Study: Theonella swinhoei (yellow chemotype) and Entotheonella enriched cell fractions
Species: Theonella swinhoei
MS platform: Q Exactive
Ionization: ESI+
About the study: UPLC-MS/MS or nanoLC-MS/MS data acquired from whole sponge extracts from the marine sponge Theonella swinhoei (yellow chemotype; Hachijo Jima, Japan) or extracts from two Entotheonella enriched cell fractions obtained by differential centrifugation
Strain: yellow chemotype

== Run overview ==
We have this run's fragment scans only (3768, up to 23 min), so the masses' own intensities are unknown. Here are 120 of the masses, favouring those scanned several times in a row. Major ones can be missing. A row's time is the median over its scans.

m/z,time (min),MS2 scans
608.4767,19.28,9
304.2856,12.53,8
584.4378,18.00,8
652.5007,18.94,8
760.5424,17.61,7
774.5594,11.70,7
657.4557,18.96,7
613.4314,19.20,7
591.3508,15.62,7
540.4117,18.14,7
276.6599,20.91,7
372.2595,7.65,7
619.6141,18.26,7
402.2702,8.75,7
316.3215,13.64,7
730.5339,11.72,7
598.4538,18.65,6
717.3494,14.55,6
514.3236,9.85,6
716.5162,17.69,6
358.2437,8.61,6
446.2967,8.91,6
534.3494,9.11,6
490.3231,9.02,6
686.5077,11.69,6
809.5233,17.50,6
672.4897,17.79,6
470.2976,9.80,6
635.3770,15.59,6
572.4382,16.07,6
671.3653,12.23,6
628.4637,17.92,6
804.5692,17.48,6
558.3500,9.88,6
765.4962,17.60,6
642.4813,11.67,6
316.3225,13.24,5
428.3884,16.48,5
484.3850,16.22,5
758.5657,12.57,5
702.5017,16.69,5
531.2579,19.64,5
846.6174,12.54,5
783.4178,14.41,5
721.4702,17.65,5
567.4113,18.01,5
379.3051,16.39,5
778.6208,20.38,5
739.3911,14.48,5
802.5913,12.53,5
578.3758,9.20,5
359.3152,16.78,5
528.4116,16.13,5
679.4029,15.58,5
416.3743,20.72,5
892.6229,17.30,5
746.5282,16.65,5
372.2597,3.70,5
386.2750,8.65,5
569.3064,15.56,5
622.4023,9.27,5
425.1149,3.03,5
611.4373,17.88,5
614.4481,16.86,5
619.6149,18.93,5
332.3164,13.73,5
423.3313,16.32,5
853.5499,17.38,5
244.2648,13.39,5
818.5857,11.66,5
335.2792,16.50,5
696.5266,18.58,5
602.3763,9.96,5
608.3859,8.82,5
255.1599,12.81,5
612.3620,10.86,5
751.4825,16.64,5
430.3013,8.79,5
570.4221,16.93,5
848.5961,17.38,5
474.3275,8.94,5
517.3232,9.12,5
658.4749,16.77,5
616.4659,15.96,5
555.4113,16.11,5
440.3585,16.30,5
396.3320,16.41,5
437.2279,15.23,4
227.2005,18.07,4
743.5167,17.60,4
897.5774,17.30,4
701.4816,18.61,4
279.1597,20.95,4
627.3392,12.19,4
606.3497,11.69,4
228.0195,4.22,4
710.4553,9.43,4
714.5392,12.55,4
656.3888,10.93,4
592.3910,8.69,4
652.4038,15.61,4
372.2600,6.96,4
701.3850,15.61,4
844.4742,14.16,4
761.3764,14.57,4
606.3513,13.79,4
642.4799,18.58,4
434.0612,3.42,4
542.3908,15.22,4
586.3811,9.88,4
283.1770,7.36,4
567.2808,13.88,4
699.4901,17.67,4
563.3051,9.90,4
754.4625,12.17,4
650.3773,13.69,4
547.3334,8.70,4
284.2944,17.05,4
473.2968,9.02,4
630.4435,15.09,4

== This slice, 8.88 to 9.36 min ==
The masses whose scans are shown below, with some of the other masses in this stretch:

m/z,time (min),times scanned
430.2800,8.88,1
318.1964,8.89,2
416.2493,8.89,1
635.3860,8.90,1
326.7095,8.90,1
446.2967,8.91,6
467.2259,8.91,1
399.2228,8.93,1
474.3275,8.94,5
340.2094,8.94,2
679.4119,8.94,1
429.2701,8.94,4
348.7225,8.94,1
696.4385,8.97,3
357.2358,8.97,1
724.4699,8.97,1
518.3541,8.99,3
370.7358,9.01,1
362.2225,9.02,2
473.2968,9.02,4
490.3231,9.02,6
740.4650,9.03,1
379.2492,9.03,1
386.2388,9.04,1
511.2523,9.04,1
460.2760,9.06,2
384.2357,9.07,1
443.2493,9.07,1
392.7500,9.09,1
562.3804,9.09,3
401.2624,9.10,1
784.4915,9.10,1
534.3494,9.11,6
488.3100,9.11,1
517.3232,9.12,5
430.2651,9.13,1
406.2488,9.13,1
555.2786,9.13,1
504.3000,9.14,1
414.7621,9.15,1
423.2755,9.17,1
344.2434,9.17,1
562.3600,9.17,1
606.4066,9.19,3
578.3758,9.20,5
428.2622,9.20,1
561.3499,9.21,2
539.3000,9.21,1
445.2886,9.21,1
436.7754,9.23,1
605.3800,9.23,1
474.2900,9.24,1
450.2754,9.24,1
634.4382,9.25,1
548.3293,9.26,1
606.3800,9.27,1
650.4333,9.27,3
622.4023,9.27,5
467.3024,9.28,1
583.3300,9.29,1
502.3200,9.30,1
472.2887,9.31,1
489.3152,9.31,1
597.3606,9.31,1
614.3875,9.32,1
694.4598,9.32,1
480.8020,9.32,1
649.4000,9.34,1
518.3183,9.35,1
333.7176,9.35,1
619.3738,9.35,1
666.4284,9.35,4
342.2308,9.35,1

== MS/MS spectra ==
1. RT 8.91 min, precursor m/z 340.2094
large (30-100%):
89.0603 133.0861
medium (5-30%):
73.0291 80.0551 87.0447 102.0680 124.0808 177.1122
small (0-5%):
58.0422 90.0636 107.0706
Low-mass fragments fit 89.0603 C4H9O2+, 87.0447 C4H7O2+, 73.0291 C3H5O2+. Often a marker: 89.0603 (polyethylene glycol unit); isomers are possible.

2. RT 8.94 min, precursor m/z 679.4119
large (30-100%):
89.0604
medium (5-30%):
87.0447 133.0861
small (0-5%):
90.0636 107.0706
Likely HO-PEG15-OH, OCCOCCOCCOCCOCCOCCOCCOCCOCCOCCOCCOCCOCCOCCOCCO (C30H62O16, [M+H]+). (p = 0.86).
Annotated peaks:
- 87.0447: C4H7O2+
- 89.0604: C4H9O2+ (piece *CCOCCO)
Candidates for C30H62O16 [M+H]+, with the chance of each:
- 0.86 HO-PEG15-OH, OCCOCCOCCOCCOCCOCCOCCOCCOCCOCCOCCOCCOCCOCCOCCO
- 0.14 something else

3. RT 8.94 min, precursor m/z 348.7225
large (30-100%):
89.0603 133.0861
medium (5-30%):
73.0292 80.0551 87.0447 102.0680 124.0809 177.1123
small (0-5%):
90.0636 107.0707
Low-mass fragments fit 89.0603 C4H9O2+, 87.0447 C4H7O2+, 73.0292 C3H5O2+. Often a marker: 89.0603 (polyethylene glycol unit); isomers are possible.

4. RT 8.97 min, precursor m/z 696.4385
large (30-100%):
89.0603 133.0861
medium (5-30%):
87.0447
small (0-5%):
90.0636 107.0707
Elutes with scan 2, and the two masses fit one molecule, C30H62O16, as [M+H]+ there and [M+NH4]+ here. [M+NH4]+ of C30H62O16; best candidate, uncertain: HO-PEG15-OH, OCCOCCOCCOCCOCCOCCOCCOCCOCCOCCOCCOCCOCCOCCOCCO. (p = 0.67).
Annotated peaks:
- 87.0447: C4H7O2+
- 89.0603: C4H9O2+
Candidates for C30H62O16 [M+NH4]+, with the chance of each:
- 0.67 HO-PEG15-OH, OCCOCCOCCOCCOCCOCCOCCOCCOCCOCCOCCOCCOCCOCCOCCO
- 0.33 something else

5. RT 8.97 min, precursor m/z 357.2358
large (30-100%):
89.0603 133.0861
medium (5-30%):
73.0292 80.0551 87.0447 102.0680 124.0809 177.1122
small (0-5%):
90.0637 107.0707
Low-mass fragments fit 89.0603 C4H9O2+, 87.0447 C4H7O2+, 73.0292 C3H5O2+. Often a marker: 89.0603 (polyethylene glycol unit); isomers are possible.

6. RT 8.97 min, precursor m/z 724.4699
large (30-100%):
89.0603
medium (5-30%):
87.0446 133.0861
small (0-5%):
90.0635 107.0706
Ion formula probably C32H70NO16+. (p = 0.59).
Annotated peaks:
- 87.0446: C4H7O2+
- 89.0603: C4H9O2+
- 107.0706: C4H11O3+
Candidates for C32H66O16 [M+NH4]+, with the chance of each:
- 0.11 OCCOCCOCCOCCOCCOCCOCCOCCCCOCCOCCOCCOCCOCCOCCOCCO (in silico)
- 0.04 CCOCCOCCOCCOCCOCCOCCOCCOCCOCCOCCOCCOCCOCCOCCOCCO
- 0.85 something else

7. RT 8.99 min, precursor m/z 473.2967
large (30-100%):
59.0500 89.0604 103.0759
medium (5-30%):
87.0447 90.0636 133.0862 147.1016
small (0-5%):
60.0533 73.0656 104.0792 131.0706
[M+H]+ of C21H44O11; best candidate, uncertain: COCCOCCOCCOCCOCCOCCOCCOCCOCCOCCO. (p = 0.53). Likely class: Organooxygen compounds.
Annotated peaks:
- 59.0500: C3H7O+
- 87.0447: C4H7O2+
- 89.0604: C4H9O2+
- 103.0759: C5H11O2+
- 147.1016: C7H15O3+
Candidates for C21H44O11 [M+H]+, with the chance of each:
- 0.53 COCCOCCOCCOCCOCCOCCOCCOCCOCCOCCO
- 0.47 something else

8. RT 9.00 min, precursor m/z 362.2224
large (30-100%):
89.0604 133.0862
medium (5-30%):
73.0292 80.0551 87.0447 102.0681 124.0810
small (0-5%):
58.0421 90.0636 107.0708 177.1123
Low-mass fragments fit 89.0604 C4H9O2+, 87.0447 C4H7O2+, 73.0292 C3H5O2+. Often a marker: 89.0604 (polyethylene glycol unit); isomers are possible.

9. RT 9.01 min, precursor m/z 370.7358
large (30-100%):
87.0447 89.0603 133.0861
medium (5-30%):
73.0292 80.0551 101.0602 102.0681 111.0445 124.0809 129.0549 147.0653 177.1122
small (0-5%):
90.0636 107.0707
Low-mass fragments fit 111.0445 C6H7O2+, 101.0602 C5H9O2+, 89.0603 C4H9O2+, 87.0447 C4H7O2+, 73.0292 C3H5O2+. Often a marker: 89.0603 (polyethylene glycol unit); isomers are possible.

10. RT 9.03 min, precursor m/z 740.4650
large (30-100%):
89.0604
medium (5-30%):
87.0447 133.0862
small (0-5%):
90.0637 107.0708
Likely HO-PEG16-OH, OCCOCCOCCOCCOCCOCCOCCOCCOCCOCCOCCOCCOCCOCCOCCOCCO (C32H66O17, [M+NH4]+). (p = 0.84).
Annotated peaks:
- 87.0447: C4H7O2+
- 89.0604: C4H9O2+ (piece *CCOCCO)
- 107.0708: C4H11O3+ (piece *OCCOCCO)
Candidates for C32H66O17 [M+NH4]+, with the chance of each:
- 0.84 HO-PEG16-OH, OCCOCCOCCOCCOCCOCCOCCOCCOCCOCCOCCOCCOCCOCCOCCOCCO
- 0.16 something else

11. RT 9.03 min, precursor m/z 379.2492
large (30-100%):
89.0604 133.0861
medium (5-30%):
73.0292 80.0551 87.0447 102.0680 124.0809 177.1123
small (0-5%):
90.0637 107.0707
Ion formula probably C22H35O5+. (p = 0.74).
Annotated peaks:
- 73.0292: C3H5O2+
- 87.0447: C4H7O2+
- 107.0707: C4H11O3+

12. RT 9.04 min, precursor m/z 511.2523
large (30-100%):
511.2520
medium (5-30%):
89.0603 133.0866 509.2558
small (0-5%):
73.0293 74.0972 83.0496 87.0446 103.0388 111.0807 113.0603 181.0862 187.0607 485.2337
Comes out with scan 7, and the two masses fit one molecule, C21H44O11, as [M+H]+ there and [M+K]+ here. The ion is then C21H44KO11+.
Annotated peaks:
- 73.0293: C3H5O2+
- 83.0496: C5H7O+
- 87.0446: C4H7O2+
- 89.0603: C4H9O2+
- 103.0388: C4H7O3+
- 111.0807: C7H11O+
- 113.0603: C6H9O2+
- 181.0862: C10H13O3+
- 187.0607: C8H11O5+
- 511.2520: C21H44KO11+ precursor

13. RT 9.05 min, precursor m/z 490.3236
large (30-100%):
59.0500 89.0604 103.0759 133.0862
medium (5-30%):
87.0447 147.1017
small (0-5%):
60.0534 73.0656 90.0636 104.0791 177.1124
Elutes with scan 7, and the two masses fit one molecule, C21H44O11, as [M+H]+ there and [M+NH4]+ here. Likely COCCOCCOCCOCCOCCOCCOCCOCCOCCOCCO (C21H44O11, [M+NH4]+). (p = 0.73).
Annotated peaks:
- 59.0500: C3H7O+
- 87.0447: C4H7O2+
- 89.0604: C4H9O2+
- 103.0759: C5H11O2+ (piece *CCOCCOC)
- 147.1017: C7H15O3+ (piece *CCOCCOCCOC)
Candidates for C21H44O11 [M+NH4]+, with the chance of each:
- 0.73 COCCOCCOCCOCCOCCOCCOCCOCCOCCOCCO
- 0.27 something else

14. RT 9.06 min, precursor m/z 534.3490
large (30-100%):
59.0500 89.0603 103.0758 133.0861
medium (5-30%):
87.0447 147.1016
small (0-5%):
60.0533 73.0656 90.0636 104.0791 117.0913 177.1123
Likely COCCOCCOCCOCCOCCOCCOCCOCCOCCOCCOCCO (C23H48O12, [M+NH4]+). (p = 0.72).
Annotated peaks:
- 59.0500: C3H7O+
- 87.0447: C4H7O2+
- 89.0603: C4H9O2+
- 103.0758: C5H11O2+ (piece *CCOCCOC)
- 147.1016: C7H15O3+ (piece *CCOCCOCCOC)
Candidates for C23H48O12 [M+NH4]+, with the chance of each:
- 0.72 COCCOCCOCCOCCOCCOCCOCCOCCOCCOCCOCCO
- 0.28 something else

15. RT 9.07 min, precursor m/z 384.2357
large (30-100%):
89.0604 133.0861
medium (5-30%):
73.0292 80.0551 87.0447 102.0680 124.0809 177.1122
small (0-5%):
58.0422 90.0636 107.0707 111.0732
Low-mass fragments fit 89.0604 C4H9O2+, 87.0447 C4H7O2+, 73.0292 C3H5O2+. Often a marker: 89.0604 (polyethylene glycol unit); isomers are possible.

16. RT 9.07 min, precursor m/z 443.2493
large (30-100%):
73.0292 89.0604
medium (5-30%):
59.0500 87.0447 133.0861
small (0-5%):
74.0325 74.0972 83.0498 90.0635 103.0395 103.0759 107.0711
Ion C19H39O11+, likely [M+H]+ of C19H38O11; structure open. (p = 0.75).
Annotated peaks:
- 59.0500: C3H7O+
- 73.0292: C3H5O2+
- 87.0447: C4H7O2+
- 89.0604: C4H9O2+
- 103.0759: C5H11O2+
Candidates for C19H38O11 [M+H]+, with the chance of each:
- 0.17 O=COCCOCCOCCOCCOCCOCCOCCOCCOCCO (in silico)
- 0.05 O=C(O)CCOCCOCCOCCOCCOCCOCCOCCOCCO
- 0.78 something else

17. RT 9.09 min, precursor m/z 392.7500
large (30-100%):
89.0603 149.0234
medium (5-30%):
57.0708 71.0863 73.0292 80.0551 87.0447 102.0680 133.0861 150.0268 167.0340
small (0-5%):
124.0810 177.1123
Low-mass fragments fit 89.0603 C4H9O2+, 87.0447 C4H7O2+, 73.0292 C3H5O2+, 71.0863 C5H11+, 57.0708 C4H9+. Often a marker: 89.0603 (polyethylene glycol unit); isomers are possible.

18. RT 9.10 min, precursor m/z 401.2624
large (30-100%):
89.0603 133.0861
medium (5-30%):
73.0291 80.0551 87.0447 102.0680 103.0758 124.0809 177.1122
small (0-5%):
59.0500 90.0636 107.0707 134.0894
Low-mass fragments fit 103.0758 C5H11O2+, 89.0603 C4H9O2+, 87.0447 C4H7O2+, 73.0291 C3H5O2+. Often a marker: 89.0603 (polyethylene glycol unit); isomers are possible.

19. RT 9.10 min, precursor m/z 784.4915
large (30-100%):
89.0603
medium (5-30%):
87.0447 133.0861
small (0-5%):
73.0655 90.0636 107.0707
Likely HO-PEG17-OH, OCCOCCOCCOCCOCCOCCOCCOCCOCCOCCOCCOCCOCCOCCOCCOCCOCCO (C34H70O18, [M+NH4]+). (p = 0.87). Likely class: Organooxygen compounds.
Annotated peaks:
- 87.0447: C4H7O2+
- 89.0603: C4H9O2+ (piece *CCOCCO)
Candidates for C34H70O18 [M+NH4]+, with the chance of each:
- 0.87 HO-PEG17-OH, OCCOCCOCCOCCOCCOCCOCCOCCOCCOCCOCCOCCOCCOCCOCCOCCOCCO
- 0.13 something else

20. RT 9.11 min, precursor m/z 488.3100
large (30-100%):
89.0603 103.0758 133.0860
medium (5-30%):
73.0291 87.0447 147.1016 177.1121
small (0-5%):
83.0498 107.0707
Low-mass fragments fit 103.0758 C5H11O2+, 89.0603 C4H9O2+, 87.0447 C4H7O2+, 73.0291 C3H5O2+. Often a marker: 89.0603 (polyethylene glycol unit); isomers are possible.

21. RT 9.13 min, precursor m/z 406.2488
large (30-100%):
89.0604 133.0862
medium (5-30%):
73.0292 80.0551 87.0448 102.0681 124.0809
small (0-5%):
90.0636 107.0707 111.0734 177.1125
Low-mass fragments fit 89.0604 C4H9O2+, 87.0448 C4H7O2+, 73.0292 C3H5O2+. Often a marker: 89.0604 (polyethylene glycol unit); isomers are possible.

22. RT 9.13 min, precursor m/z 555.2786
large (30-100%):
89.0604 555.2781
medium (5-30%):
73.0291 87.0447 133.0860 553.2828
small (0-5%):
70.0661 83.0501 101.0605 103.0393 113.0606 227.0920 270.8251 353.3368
Comes out with scan 14, and together they fit one molecule, C23H48O12, as [M+NH4]+ there and [M+K]+ here. That would make the ion C23H48KO12+.
Annotated peaks:
- 73.0291: C3H5O2+
- 83.0501: C5H7O+
- 87.0447: C4H7O2+
- 89.0604: C4H9O2+
- 227.0920: C11H15O5+
- 555.2781: C23H48KO12+ precursor

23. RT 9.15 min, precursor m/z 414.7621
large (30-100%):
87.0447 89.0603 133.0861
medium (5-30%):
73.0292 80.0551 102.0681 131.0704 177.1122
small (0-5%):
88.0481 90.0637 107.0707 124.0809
Low-mass fragments fit 89.0603 C4H9O2+, 87.0447 C4H7O2+, 73.0292 C3H5O2+. Often a marker: 89.0603 (polyethylene glycol unit); isomers are possible.

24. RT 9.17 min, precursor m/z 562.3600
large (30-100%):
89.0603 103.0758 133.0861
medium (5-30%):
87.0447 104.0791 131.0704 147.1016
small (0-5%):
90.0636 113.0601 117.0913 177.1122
Candidate ion formulas, none certain: C28H52NO10+ 0.78. Under C28H52NO10+: assigned ions: 177.1122 C8H17O4+, 147.1016 C7H15O3+, 131.0704 C6H11O3+, 113.0601 C6H9O2+, 103.0758 C5H11O2+, 89.0603 C4H9O2+, 87.0447 C4H7O2+.

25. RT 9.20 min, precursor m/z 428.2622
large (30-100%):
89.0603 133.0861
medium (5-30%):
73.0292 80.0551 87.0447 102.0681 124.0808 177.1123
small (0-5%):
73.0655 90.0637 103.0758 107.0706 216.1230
Low-mass fragments fit 89.0603 C4H9O2+, 87.0447 C4H7O2+, 73.0292 C3H5O2+. Often a marker: 89.0603 (polyethylene glycol unit); isomers are possible. Candidate ion formulas, none certain: C20H39NNaO7+ 0.10.

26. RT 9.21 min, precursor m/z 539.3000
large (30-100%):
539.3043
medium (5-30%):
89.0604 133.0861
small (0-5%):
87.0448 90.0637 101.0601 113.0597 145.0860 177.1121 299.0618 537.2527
Candidate ion formulas, none certain: C32H43O7+ 0.67. Under C32H43O7+: assigned ions: 145.0860 C7H13O3+, 113.0597 C6H9O2+, 101.0601 C5H9O2+, 87.0448 C4H7O2+.

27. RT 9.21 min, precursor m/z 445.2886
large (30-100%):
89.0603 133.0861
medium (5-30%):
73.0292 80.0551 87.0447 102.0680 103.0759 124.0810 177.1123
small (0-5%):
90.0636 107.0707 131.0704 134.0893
Low-mass fragments fit 103.0759 C5H11O2+, 89.0603 C4H9O2+, 87.0447 C4H7O2+, 73.0292 C3H5O2+. Often a marker: 89.0603 (polyethylene glycol unit); isomers are possible.

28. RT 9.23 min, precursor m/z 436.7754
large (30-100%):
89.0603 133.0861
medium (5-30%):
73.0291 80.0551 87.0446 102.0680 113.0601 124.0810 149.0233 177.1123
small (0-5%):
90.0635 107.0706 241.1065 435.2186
Low-mass fragments fit 89.0603 C4H9O2+, 87.0446 C4H7O2+, 73.0291 C3H5O2+. Often a marker: 89.0603 (polyethylene glycol unit); isomers are possible.

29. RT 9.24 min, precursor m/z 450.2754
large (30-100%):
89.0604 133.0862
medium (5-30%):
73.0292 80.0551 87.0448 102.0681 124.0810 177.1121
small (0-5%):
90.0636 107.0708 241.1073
Low-mass fragments fit 89.0604 C4H9O2+, 87.0448 C4H7O2+, 73.0292 C3H5O2+. Often a marker: 89.0604 (polyethylene glycol unit); isomers are possible.

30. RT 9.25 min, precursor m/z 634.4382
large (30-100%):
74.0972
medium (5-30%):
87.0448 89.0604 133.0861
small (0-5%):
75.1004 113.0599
Low-mass fragments fit 89.0604 C4H9O2+, 87.0448 C4H7O2+, 74.0972 C4H12N+. Often a marker: 89.0604 (polyethylene glycol unit); isomers are possible. Candidate ion formulas, none certain: C33H64NO8S+ 0.10.

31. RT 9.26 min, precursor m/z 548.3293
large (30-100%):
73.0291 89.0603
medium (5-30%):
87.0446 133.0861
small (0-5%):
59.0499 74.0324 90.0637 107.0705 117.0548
Ion C23H50NO13+, likely [M+NH4]+ of C23H46O13; structure open. (p = 0.87).
Annotated peaks:
- 73.0291: C3H5O2+
- 87.0446: C4H7O2+
- 89.0603: C4H9O2+
Candidates for C23H46O13 [M+NH4]+, with the chance of each:
- 0.20 O=COCCOCCOCCOCCOCCOCCOCCOCCOCCOCCOCCO (in silico)
- 0.80 something else

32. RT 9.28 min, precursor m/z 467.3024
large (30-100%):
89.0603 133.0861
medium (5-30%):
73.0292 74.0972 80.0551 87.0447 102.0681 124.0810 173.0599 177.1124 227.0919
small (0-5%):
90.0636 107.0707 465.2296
Low-mass fragments fit 89.0603 C4H9O2+, 87.0447 C4H7O2+, 74.0972 C4H12N+, 73.0292 C3H5O2+. Often a marker: 89.0603 (polyethylene glycol unit); isomers are possible.

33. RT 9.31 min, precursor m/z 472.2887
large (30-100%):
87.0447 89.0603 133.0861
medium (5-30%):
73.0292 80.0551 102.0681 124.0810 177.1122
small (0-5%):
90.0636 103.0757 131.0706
Low-mass fragments fit 89.0603 C4H9O2+, 87.0447 C4H7O2+, 73.0292 C3H5O2+. Often a marker: 89.0603 (polyethylene glycol unit); isomers are possible. Candidate ion formulas, none certain: C24H42NO8+ 0.15.

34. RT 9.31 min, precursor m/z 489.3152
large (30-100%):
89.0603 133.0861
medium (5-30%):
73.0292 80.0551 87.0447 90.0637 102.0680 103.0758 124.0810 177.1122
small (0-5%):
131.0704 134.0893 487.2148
Low-mass fragments fit 103.0758 C5H11O2+, 89.0603 C4H9O2+, 87.0447 C4H7O2+, 73.0292 C3H5O2+. Often a marker: 89.0603 (polyethylene glycol unit); isomers are possible.

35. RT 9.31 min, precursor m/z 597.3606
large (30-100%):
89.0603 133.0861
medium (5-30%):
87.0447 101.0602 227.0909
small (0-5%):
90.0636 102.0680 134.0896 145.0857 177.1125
Low-mass fragments fit 101.0602 C5H9O2+, 89.0603 C4H9O2+, 87.0447 C4H7O2+. Often a marker: 89.0603 (polyethylene glycol unit); isomers are possible.

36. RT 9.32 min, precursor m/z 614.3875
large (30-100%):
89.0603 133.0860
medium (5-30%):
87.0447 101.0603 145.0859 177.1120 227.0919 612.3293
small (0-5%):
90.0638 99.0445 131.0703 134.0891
Low-mass fragments fit 101.0603 C5H9O2+, 89.0603 C4H9O2+, 87.0447 C4H7O2+. Often a marker: 89.0603 (polyethylene glycol unit); isomers are possible.

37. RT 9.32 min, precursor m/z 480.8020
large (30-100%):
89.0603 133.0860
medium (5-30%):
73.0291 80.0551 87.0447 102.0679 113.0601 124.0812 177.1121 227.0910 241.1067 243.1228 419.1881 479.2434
Low-mass fragments fit 113.0601 C6H9O2+, 89.0603 C4H9O2+, 87.0447 C4H7O2+, 73.0291 C3H5O2+. Often a marker: 89.0603 (polyethylene glycol unit); isomers are possible.

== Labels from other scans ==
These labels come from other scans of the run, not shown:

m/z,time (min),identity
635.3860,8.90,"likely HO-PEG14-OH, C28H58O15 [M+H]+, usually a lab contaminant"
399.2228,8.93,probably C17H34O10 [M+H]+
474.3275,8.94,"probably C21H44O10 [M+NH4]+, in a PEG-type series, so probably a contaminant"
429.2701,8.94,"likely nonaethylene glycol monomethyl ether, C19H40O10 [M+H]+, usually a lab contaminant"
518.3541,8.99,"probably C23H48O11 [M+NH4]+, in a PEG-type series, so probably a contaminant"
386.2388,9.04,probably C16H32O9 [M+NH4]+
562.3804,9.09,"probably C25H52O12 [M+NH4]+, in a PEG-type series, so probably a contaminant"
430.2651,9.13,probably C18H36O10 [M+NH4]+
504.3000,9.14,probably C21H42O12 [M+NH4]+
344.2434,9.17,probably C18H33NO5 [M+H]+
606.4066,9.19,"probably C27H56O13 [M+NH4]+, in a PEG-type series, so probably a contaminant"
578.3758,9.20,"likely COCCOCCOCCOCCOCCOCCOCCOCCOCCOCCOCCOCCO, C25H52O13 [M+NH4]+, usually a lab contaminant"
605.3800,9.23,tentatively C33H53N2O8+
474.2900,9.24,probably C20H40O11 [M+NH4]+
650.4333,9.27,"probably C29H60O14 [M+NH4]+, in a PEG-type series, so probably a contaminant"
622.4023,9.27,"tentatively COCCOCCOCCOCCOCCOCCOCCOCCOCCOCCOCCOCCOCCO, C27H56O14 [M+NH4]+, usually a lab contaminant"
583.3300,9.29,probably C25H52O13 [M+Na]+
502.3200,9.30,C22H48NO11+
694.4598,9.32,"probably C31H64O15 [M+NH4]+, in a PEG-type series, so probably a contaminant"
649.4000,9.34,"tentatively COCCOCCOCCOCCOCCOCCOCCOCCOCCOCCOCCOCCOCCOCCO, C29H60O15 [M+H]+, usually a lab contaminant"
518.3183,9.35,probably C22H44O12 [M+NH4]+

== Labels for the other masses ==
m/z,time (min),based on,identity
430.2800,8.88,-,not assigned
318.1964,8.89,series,"probably an ethoxylated polymer, in a series 44.026 Da apart in neutral mass"
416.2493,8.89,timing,probably [M+NH4]+ of the molecule that gives 399.2228 (C17H34O10)
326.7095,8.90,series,"probably an ethoxylated polymer, in a series 44.026 Da apart in neutral mass"
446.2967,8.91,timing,"probably [M+NH4]+ of the molecule that gives 429.2701 (likely nonaethylene glycol monomethyl ether), usually a lab contaminant"
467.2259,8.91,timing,"probably [M+K]+ of the molecule that gives 429.2701 (likely nonaethylene glycol monomethyl ether), usually a lab contaminant"
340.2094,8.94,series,"probably an ethoxylated polymer, in a series 44.026 Da apart in neutral mass"
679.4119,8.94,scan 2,"likely HO-PEG15-OH, C30H62O16 [M+H]+, usually a lab contaminant"
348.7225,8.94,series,"probably an ethoxylated polymer, in a series 44.026 Da apart in neutral mass"
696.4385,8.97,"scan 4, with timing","probably [M+NH4]+ of the molecule that gives 679.4119 (likely HO-PEG15-OH), usually a lab contaminant"
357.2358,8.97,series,"probably an ethoxylated polymer, in a series 44.026 Da apart in neutral mass"
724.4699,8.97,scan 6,tentatively C32H70NO16+
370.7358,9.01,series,"probably an ethoxylated polymer, in a series 44.026 Da apart in neutral mass"
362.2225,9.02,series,"probably an ethoxylated polymer, in a series 44.026 Da apart in neutral mass"
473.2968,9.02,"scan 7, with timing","probably [M+H]+ of the molecule that gives 490.3231 (likely COCCOCCOCCOCCOCCOCCOCCOCCOCCOCCO), usually a lab contaminant"
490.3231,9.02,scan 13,"likely COCCOCCOCCOCCOCCOCCOCCOCCOCCOCCO, C21H44O11 [M+NH4]+, usually a lab contaminant"
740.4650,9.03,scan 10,"likely HO-PEG16-OH, C32H66O17 [M+NH4]+, usually a lab contaminant"
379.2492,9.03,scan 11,"tentatively C22H35O5+, in a PEG-type series, so probably a contaminant"
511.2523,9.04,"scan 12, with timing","probably [M+K]+ of the molecule that gives 490.3231 (likely COCCOCCOCCOCCOCCOCCOCCOCCOCCOCCO), usually a lab contaminant"
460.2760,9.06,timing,probably [M+NH4]+ of the molecule that gives 443.2493 (C19H38O11)
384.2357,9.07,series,"probably an ethoxylated polymer, in a series 44.026 Da apart in neutral mass"
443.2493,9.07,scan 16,probably C19H38O11 [M+H]+
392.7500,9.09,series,"probably an ethoxylated polymer, in a series 44.026 Da apart in neutral mass"
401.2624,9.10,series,"probably an ethoxylated polymer, in a series 44.026 Da apart in neutral mass"
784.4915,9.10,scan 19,"likely HO-PEG17-OH, C34H70O18 [M+NH4]+, usually a lab contaminant"
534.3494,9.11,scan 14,"likely COCCOCCOCCOCCOCCOCCOCCOCCOCCOCCOCCO, C23H48O12 [M+NH4]+, usually a lab contaminant"
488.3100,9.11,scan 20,not assigned
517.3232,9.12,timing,"probably [M+H]+ of the molecule that gives 534.3494 (likely COCCOCCOCCOCCOCCOCCOCCOCCOCCOCCOCCO), usually a lab contaminant"
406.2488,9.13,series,"probably an ethoxylated polymer, in a series 44.026 Da apart in neutral mass"
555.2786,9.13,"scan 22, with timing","probably [M+K]+ of the molecule that gives 534.3494 (likely COCCOCCOCCOCCOCCOCCOCCOCCOCCOCCOCCO), usually a lab contaminant"
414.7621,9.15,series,"probably an ethoxylated polymer, in a series 44.026 Da apart in neutral mass"
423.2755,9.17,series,"probably an ethoxylated polymer, in a series 44.026 Da apart in neutral mass"
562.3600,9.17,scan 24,not assigned
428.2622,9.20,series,"probably an ethoxylated polymer, in a series 44.026 Da apart in neutral mass"
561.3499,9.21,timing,"probably [M+H]+ of the molecule that gives 578.3758 (likely COCCOCCOCCOCCOCCOCCOCCOCCOCCOCCOCCOCCO), usually a lab contaminant"
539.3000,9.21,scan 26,not assigned
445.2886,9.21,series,"probably an ethoxylated polymer, in a series 44.026 Da apart in neutral mass"
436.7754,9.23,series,"probably an ethoxylated polymer, in a series 44.026 Da apart in neutral mass"
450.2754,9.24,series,"probably an ethoxylated polymer, in a series 44.026 Da apart in neutral mass"
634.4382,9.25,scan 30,not assigned
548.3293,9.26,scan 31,probably C23H46O13 [M+NH4]+
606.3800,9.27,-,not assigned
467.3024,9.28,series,"probably an ethoxylated polymer, in a series 44.026 Da apart in neutral mass"
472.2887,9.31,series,"probably an ethoxylated polymer, in a series 44.026 Da apart in neutral mass"
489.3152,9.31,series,"probably an ethoxylated polymer, in a series 44.026 Da apart in neutral mass"
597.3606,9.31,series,"probably an ethoxylated polymer, in a series 44.026 Da apart in neutral mass"
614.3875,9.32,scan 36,not assigned
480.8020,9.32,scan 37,not assigned
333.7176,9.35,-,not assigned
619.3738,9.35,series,"probably an ethoxylated polymer, in a series 44.026 Da apart in neutral mass"
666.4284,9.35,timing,"probably [M+NH4]+ of the molecule that gives 649.4000 (tentatively COCCOCCOCCOCCOCCOCCOCCOCCOCCOCCOCCOCCOCCOCCO), usually a lab contaminant"
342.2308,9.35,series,"probably an ethoxylated polymer, in a series 44.026 Da apart in neutral mass"

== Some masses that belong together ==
- At 8.93 min, 2 masses probably come from one molecule, C17H34O10: 399.2228 [M+H]+ and 416.2493 [M+NH4]+.
- At 8.94 min, 2 masses probably come from one molecule, likely HO-PEG15-OH (C30H62O16), usually a lab contaminant: 679.4119 [M+H]+ and 696.4385 [M+NH4]+.
- At 8.94 min, 3 masses probably come from one molecule, likely nonaethylene glycol monomethyl ether (C19H40O10), usually a lab contaminant: 429.2701 [M+H]+, 446.2967 [M+NH4]+ and 467.2259 [M+K]+.
- At 9.02 min, 3 masses probably come from one molecule, likely COCCOCCOCCOCCOCCOCCOCCOCCOCCOCCO (C21H44O11), usually a lab contaminant: 490.3231 [M+NH4]+, 473.2968 [M+H]+ and 511.2523 [M+K]+.
- At 9.07 min, 2 masses probably come from one molecule, C19H38O11: 443.2493 [M+H]+ and 460.2760 [M+NH4]+.
- At 9.11 min, 3 masses probably come from one molecule, likely COCCOCCOCCOCCOCCOCCOCCOCCOCCOCCOCCO (C23H48O12), usually a lab contaminant: 534.3494 [M+NH4]+, 517.3232 [M+H]+ and 555.2786 [M+K]+.
- At 9.20 min, 2 masses probably come from one molecule, likely COCCOCCOCCOCCOCCOCCOCCOCCOCCOCCOCCOCCO (C25H52O13), usually a lab contaminant: 578.3758 [M+NH4]+ and 561.3499 [M+H]+.
- At 9.34 min, 2 masses probably come from one molecule, tentatively COCCOCCOCCOCCOCCOCCOCCOCCOCCOCCOCCOCCOCCOCCO (C29H60O15), usually a lab contaminant: 649.4000 [M+H]+ and 666.4284 [M+NH4]+.